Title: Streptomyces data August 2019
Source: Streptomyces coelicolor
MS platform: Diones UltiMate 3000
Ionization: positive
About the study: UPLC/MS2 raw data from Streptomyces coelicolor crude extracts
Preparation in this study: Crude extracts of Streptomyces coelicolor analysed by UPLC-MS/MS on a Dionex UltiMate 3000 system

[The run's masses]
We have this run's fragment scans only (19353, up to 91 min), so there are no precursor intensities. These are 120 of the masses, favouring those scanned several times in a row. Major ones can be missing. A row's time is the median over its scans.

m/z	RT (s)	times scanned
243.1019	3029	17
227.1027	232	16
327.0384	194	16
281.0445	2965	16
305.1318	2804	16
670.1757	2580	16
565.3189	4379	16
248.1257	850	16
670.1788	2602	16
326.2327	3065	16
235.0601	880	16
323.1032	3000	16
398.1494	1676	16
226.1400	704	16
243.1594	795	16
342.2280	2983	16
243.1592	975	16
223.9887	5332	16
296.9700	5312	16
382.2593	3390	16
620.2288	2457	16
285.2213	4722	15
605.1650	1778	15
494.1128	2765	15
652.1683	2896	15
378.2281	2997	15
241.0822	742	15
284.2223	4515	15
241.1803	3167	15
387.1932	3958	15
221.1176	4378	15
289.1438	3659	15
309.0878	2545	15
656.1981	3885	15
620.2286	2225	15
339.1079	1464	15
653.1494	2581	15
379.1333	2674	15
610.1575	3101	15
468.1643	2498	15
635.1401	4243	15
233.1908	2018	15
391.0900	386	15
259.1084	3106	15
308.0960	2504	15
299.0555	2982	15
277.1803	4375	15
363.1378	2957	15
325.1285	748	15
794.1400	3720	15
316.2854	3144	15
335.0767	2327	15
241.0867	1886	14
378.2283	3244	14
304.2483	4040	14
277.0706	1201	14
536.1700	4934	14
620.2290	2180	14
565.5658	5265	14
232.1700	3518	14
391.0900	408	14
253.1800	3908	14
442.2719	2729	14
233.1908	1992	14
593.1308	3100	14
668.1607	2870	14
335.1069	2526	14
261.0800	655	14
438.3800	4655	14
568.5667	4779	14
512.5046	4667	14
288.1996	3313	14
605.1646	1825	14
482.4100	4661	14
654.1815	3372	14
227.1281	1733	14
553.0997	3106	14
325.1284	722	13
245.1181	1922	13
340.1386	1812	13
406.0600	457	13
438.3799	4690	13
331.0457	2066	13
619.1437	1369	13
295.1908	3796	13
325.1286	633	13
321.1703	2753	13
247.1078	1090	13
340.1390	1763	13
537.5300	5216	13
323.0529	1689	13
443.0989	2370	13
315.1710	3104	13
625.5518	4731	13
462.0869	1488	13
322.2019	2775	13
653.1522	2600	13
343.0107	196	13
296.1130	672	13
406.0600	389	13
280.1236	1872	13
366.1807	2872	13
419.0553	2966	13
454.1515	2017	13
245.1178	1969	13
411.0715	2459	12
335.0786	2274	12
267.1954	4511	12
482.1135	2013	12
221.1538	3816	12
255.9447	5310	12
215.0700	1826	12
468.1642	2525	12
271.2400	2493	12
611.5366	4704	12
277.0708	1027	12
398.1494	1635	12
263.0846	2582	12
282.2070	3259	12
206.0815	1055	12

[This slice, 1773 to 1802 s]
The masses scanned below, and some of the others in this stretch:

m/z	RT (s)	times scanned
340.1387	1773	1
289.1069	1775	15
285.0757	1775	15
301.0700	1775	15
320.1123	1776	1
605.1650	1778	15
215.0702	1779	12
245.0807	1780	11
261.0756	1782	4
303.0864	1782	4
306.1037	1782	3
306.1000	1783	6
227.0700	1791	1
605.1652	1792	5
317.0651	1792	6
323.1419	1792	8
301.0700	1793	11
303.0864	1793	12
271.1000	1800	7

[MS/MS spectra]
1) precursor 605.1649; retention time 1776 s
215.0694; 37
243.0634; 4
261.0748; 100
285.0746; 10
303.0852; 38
Tentative composition C32H29O12+.
Fragment ions: 215.0694 C13H11O3+; 243.0634 C14H11O4+; 261.0748 C14H13O5+; 285.0746 C16H13O5+; 303.0852 C16H15O6+

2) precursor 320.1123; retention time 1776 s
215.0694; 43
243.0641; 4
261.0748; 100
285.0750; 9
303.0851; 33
Ion C16H18NO6+, likely [M+NH4]+ of C16H14O6; structure open.
Fragment ions: 215.0694 C13H11O3+; 261.0748 C14H13O5+; 285.0750 C16H13O5+; 303.0851 C16H15O6+

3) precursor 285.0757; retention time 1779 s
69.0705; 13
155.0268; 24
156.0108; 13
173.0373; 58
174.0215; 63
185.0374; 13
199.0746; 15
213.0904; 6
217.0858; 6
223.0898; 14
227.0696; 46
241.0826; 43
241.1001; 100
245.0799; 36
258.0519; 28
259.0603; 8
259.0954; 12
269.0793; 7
Composition C16H13O5+; not identified further. This scan alone may not settle the call.

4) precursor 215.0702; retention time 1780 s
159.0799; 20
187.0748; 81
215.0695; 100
Composition C13H11O3+; not identified further.
Fragment ions: 159.0799 C11H11O+; 187.0748 C12H11O2+; 215.0695 precursor

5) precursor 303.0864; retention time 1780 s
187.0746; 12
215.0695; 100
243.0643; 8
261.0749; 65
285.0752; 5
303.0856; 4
Composition C16H15O6+; not identified further.
Fragment ions: 187.0746 C12H11O2+; 215.0695 C13H11O3+; 243.0643 C14H11O4+; 261.0749 C14H13O5+; 285.0752 C16H13O5+; 303.0856 precursor

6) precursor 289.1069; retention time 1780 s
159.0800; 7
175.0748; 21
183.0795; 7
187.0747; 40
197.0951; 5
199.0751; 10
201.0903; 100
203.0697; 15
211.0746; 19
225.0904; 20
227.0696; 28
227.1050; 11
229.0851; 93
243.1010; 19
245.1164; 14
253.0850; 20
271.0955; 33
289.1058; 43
Composition C16H17O5+; not identified further.
Fragment ions: 159.0800 C11H11O+; 175.0748 C11H11O2+; 183.0795 C13H11O+; 187.0747 C12H11O2+; 197.0951 C14H13O+; 199.0751 C13H11O2+; 201.0903 C13H13O2+; 203.0697 C12H11O3+; 211.0746 C14H11O2+; 225.0904 C15H13O2+; 227.0696 C14H11O3+; 227.1050 C15H15O2+; 229.0851 C14H13O3+; 243.1010 C15H15O3+; 245.1164 C15H17O3+; 253.0850 C16H13O3+; 271.0955 C16H15O4+; 289.1058 precursor

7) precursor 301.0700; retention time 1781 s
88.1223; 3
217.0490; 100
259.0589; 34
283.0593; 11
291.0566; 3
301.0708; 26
Composition C16H13O6+; not identified further.
Fragment ions: 217.0490 C12H9O4+; 259.0589 C14H11O5+; 283.0593 C16H11O5+; 301.0708 precursor

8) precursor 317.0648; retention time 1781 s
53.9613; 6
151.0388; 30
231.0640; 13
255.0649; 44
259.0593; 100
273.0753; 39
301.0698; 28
Composition C16H13O7+; not identified further.
Fragment ions: 151.0388 C8H7O3+; 231.0640 C13H11O4+; 255.0649 C15H11O4+; 259.0593 C14H11O5+; 273.0753 C15H13O5+

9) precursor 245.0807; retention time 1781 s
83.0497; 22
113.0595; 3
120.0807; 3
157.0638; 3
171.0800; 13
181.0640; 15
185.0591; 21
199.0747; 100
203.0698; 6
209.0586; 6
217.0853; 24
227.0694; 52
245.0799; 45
Composition C14H13O4+; not identified further.
Fragment ions: 83.0497 C5H7O+; 171.0800 C12H11O+; 181.0640 C13H9O+; 185.0591 C12H9O2+; 199.0747 C13H11O2+; 203.0698 C12H11O3+; 209.0586 C14H9O2+; 217.0853 C13H13O3+; 227.0694 C14H11O3+; 245.0799 precursor

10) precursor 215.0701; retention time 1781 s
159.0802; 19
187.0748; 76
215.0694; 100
Composition C13H11O3+; not identified further.
Fragment ions: 159.0802 C11H11O+; 187.0748 C12H11O2+; 215.0694 precursor

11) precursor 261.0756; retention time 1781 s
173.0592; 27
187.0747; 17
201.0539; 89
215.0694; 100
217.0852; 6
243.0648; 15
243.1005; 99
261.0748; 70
Composition C14H13O5+; not identified further.
Fragment ions: 173.0592 C11H9O2+; 187.0747 C12H11O2+; 201.0539 C12H9O3+; 215.0694 C13H11O3+; 217.0852 C13H13O3+; 243.0648 C14H11O4+; 261.0748 precursor

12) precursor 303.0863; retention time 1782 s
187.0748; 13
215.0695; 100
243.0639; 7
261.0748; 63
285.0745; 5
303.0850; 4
Composition C16H15O6+; not identified further.
Fragment ions: 187.0748 C12H11O2+; 215.0695 C13H11O3+; 243.0639 C14H11O4+; 261.0748 C14H13O5+; 285.0745 C16H13O5+; 303.0850 precursor

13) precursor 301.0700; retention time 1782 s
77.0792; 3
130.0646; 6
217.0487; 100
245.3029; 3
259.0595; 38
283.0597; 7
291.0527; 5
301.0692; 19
Composition C16H13O6+; not identified further.
Fragment ions: 217.0487 C12H9O4+; 259.0595 C14H11O5+; 283.0597 C16H11O5+; 301.0692 precursor

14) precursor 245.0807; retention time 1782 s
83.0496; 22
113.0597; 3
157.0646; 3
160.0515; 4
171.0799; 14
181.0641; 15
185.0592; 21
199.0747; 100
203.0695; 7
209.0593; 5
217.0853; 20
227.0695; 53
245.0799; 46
Composition C14H13O4+; not identified further.
Fragment ions: 83.0496 C5H7O+; 171.0799 C12H11O+; 181.0641 C13H9O+; 185.0592 C12H9O2+; 199.0747 C13H11O2+; 203.0695 C12H11O3+; 209.0593 C14H9O2+; 217.0853 C13H13O3+; 227.0695 C14H11O3+; 245.0799 precursor

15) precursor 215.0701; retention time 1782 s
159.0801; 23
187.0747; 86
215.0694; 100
Composition C13H11O3+; not identified further.
Fragment ions: 159.0801 C11H11O+; 187.0747 C12H11O2+; 215.0694 precursor

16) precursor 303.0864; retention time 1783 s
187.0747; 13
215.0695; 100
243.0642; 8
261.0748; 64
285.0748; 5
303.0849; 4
Composition C16H15O6+; not identified further.
Fragment ions: 187.0747 C12H11O2+; 215.0695 C13H11O3+; 243.0642 C14H11O4+; 261.0748 C14H13O5+; 285.0748 C16H13O5+; 303.0849 precursor

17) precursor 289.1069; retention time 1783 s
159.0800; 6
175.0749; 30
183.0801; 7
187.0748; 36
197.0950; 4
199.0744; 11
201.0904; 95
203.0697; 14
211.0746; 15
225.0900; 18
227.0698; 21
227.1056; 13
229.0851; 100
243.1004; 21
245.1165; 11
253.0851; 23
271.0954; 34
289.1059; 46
Composition C16H17O5+; not identified further.
Fragment ions: 159.0800 C11H11O+; 175.0749 C11H11O2+; 183.0801 C13H11O+; 187.0748 C12H11O2+; 197.0950 C14H13O+; 199.0744 C13H11O2+; 201.0904 C13H13O2+; 203.0697 C12H11O3+; 211.0746 C14H11O2+; 225.0900 C15H13O2+; 227.0698 C14H11O3+; 227.1056 C15H15O2+; 229.0851 C14H13O3+; 243.1004 C15H15O3+; 245.1165 C15H17O3+; 253.0851 C16H13O3+; 271.0954 C16H15O4+; 289.1059 precursor

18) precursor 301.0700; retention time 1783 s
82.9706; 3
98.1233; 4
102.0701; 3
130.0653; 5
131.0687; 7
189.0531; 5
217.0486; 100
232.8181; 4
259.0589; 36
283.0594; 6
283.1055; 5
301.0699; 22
Composition C16H13O6+; not identified further.
Fragment ions: 217.0486 C12H9O4+; 259.0589 C14H11O5+; 283.0594 C16H11O5+; 301.0699 precursor

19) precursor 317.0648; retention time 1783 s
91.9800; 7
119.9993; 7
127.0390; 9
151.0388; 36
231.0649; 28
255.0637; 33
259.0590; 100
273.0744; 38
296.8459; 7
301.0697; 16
Composition C16H13O7+; not identified further.
Fragment ions: 127.0390 C6H7O3+; 151.0388 C8H7O3+; 231.0649 C13H11O4+; 255.0637 C15H11O4+; 259.0590 C14H11O5+; 273.0744 C15H13O5+

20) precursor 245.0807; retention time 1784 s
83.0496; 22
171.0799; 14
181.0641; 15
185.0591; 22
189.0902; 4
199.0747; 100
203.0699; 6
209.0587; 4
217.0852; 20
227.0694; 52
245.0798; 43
Composition C14H13O4+; not identified further.
Fragment ions: 83.0496 C5H7O+; 171.0799 C12H11O+; 181.0641 C13H9O+; 185.0591 C12H9O2+; 199.0747 C13H11O2+; 203.0699 C12H11O3+; 209.0587 C14H9O2+; 217.0852 C13H13O3+; 227.0694 C14H11O3+; 245.0798 precursor

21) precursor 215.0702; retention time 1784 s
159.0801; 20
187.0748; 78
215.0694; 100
Composition C13H11O3+; not identified further.
Fragment ions: 159.0801 C11H11O+; 187.0748 C12H11O2+; 215.0694 precursor

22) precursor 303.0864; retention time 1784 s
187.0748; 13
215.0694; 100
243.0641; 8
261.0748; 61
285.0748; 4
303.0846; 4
Composition C16H15O6+; not identified further.
Fragment ions: 187.0748 C12H11O2+; 215.0694 C13H11O3+; 243.0641 C14H11O4+; 261.0748 C14H13O5+; 285.0748 C16H13O5+; 303.0846 precursor

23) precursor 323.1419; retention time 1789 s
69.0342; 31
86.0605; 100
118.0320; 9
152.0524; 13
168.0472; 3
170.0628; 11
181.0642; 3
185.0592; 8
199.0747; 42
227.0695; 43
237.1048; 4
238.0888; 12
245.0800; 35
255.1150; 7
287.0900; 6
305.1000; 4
Ion C16H23N2O3S+, likely [M+H]+ of C16H22N2O3S; structure open.
Fragment ions: 69.0342 C4H5O+; 86.0605 C4H8NO+; 118.0320 C4H8NOS+; 152.0524 C8H10NS+; 170.0628 C8H12NOS+; 185.0592 C12H9O2+; 199.0747 C13H11O2+; 237.1048 C12H17N2OS+; 238.0888 C12H16NO2S+; 255.1150 C12H19N2O2S+

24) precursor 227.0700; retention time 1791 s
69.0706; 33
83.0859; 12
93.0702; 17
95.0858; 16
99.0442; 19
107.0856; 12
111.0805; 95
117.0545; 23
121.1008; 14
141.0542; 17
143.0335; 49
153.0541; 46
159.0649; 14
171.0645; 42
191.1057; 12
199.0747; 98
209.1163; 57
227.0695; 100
Ion C14H11O3+, likely [M+H]+ of C14H10O3; structure open.

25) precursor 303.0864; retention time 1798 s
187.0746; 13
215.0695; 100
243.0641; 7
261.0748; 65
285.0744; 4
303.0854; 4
Composition C16H15O6+; not identified further.
Fragment ions: 187.0746 C12H11O2+; 215.0695 C13H11O3+; 243.0641 C14H11O4+; 261.0748 C14H13O5+; 285.0744 C16H13O5+; 303.0854 precursor

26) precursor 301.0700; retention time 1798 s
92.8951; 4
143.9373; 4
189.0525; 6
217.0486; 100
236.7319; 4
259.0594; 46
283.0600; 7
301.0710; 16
Composition C16H13O6+; not identified further.
Fragment ions: 217.0486 C12H9O4+; 259.0594 C14H11O5+; 283.0600 C16H11O5+; 301.0710 precursor

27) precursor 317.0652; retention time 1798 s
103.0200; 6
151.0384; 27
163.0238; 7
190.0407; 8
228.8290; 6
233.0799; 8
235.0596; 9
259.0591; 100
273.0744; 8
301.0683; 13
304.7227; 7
Composition C16H13O7+; not identified further.
Fragment ions: 151.0384 C8H7O3+; 163.0238 C5H7O6+; 233.0799 C13H13O4+; 235.0596 C12H11O5+; 259.0591 C14H11O5+; 273.0744 C15H13O5+

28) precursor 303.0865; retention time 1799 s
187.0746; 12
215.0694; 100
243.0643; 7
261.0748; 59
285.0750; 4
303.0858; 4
Ion C16H15O6+, likely [M+H]+ of C16H14O6; structure open.
Fragment ions: 187.0746 C12H11O2+; 215.0694 C13H11O3+; 243.0643 C14H11O4+; 261.0748 C14H13O5+; 285.0750 C16H13O5+; 303.0858 precursor

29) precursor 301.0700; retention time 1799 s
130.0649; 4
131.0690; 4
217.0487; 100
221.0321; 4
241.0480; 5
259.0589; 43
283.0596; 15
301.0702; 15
Composition C16H13O6+; not identified further.
Fragment ions: 217.0487 C12H9O4+; 241.0480 C14H9O4+; 259.0589 C14H11O5+; 283.0596 C16H11O5+; 301.0702 precursor

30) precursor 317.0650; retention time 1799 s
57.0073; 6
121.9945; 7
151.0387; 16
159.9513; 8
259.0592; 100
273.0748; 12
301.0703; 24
Composition C16H13O7+; not identified further.
Fragment ions: 151.0387 C8H7O3+; 259.0592 C14H11O5+; 273.0748 C15H13O5+

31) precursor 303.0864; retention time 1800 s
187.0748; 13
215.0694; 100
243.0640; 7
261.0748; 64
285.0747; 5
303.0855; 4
Ion C16H15O6+, likely [M+H]+ of C16H14O6; structure open.
Fragment ions: 187.0748 C12H11O2+; 215.0694 C13H11O3+; 243.0640 C14H11O4+; 261.0748 C14H13O5+; 285.0747 C16H13O5+; 303.0855 precursor

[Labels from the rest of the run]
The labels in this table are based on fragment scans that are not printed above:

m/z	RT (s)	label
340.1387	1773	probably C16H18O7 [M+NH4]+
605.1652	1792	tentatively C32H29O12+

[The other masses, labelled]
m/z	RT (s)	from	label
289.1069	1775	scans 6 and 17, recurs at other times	C16H17O5+ (perhaps background, or a peak's tail)
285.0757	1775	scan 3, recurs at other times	probably C16H13O5+ (perhaps background, or a peak's tail)
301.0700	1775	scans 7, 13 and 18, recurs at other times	C16H13O6+ (perhaps background, or a peak's tail)
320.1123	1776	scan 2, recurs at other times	probably C16H14O6 [M+NH4]+ (perhaps background, or a peak's tail)
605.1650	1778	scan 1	tentatively C32H29O12+
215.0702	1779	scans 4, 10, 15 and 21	C13H11O3+
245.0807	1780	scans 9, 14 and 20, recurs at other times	C14H13O4+ (perhaps background, or a peak's tail)
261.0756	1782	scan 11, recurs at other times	C14H13O5+ (perhaps background, or a peak's tail)
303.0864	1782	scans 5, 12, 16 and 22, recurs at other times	C16H15O6+ (perhaps background, or a peak's tail)
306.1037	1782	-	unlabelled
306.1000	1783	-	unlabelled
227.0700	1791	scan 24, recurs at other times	probably C14H10O3 [M+H]+ (perhaps background, or a peak's tail)
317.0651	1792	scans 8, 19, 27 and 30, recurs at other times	C16H13O7+ (perhaps background, or a peak's tail)
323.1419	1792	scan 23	probably C16H22N2O3S [M+H]+
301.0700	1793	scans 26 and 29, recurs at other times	C16H13O6+ (perhaps background, or a peak's tail)
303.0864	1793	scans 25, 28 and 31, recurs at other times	probably C16H14O6 [M+H]+ (perhaps background, or a peak's tail)
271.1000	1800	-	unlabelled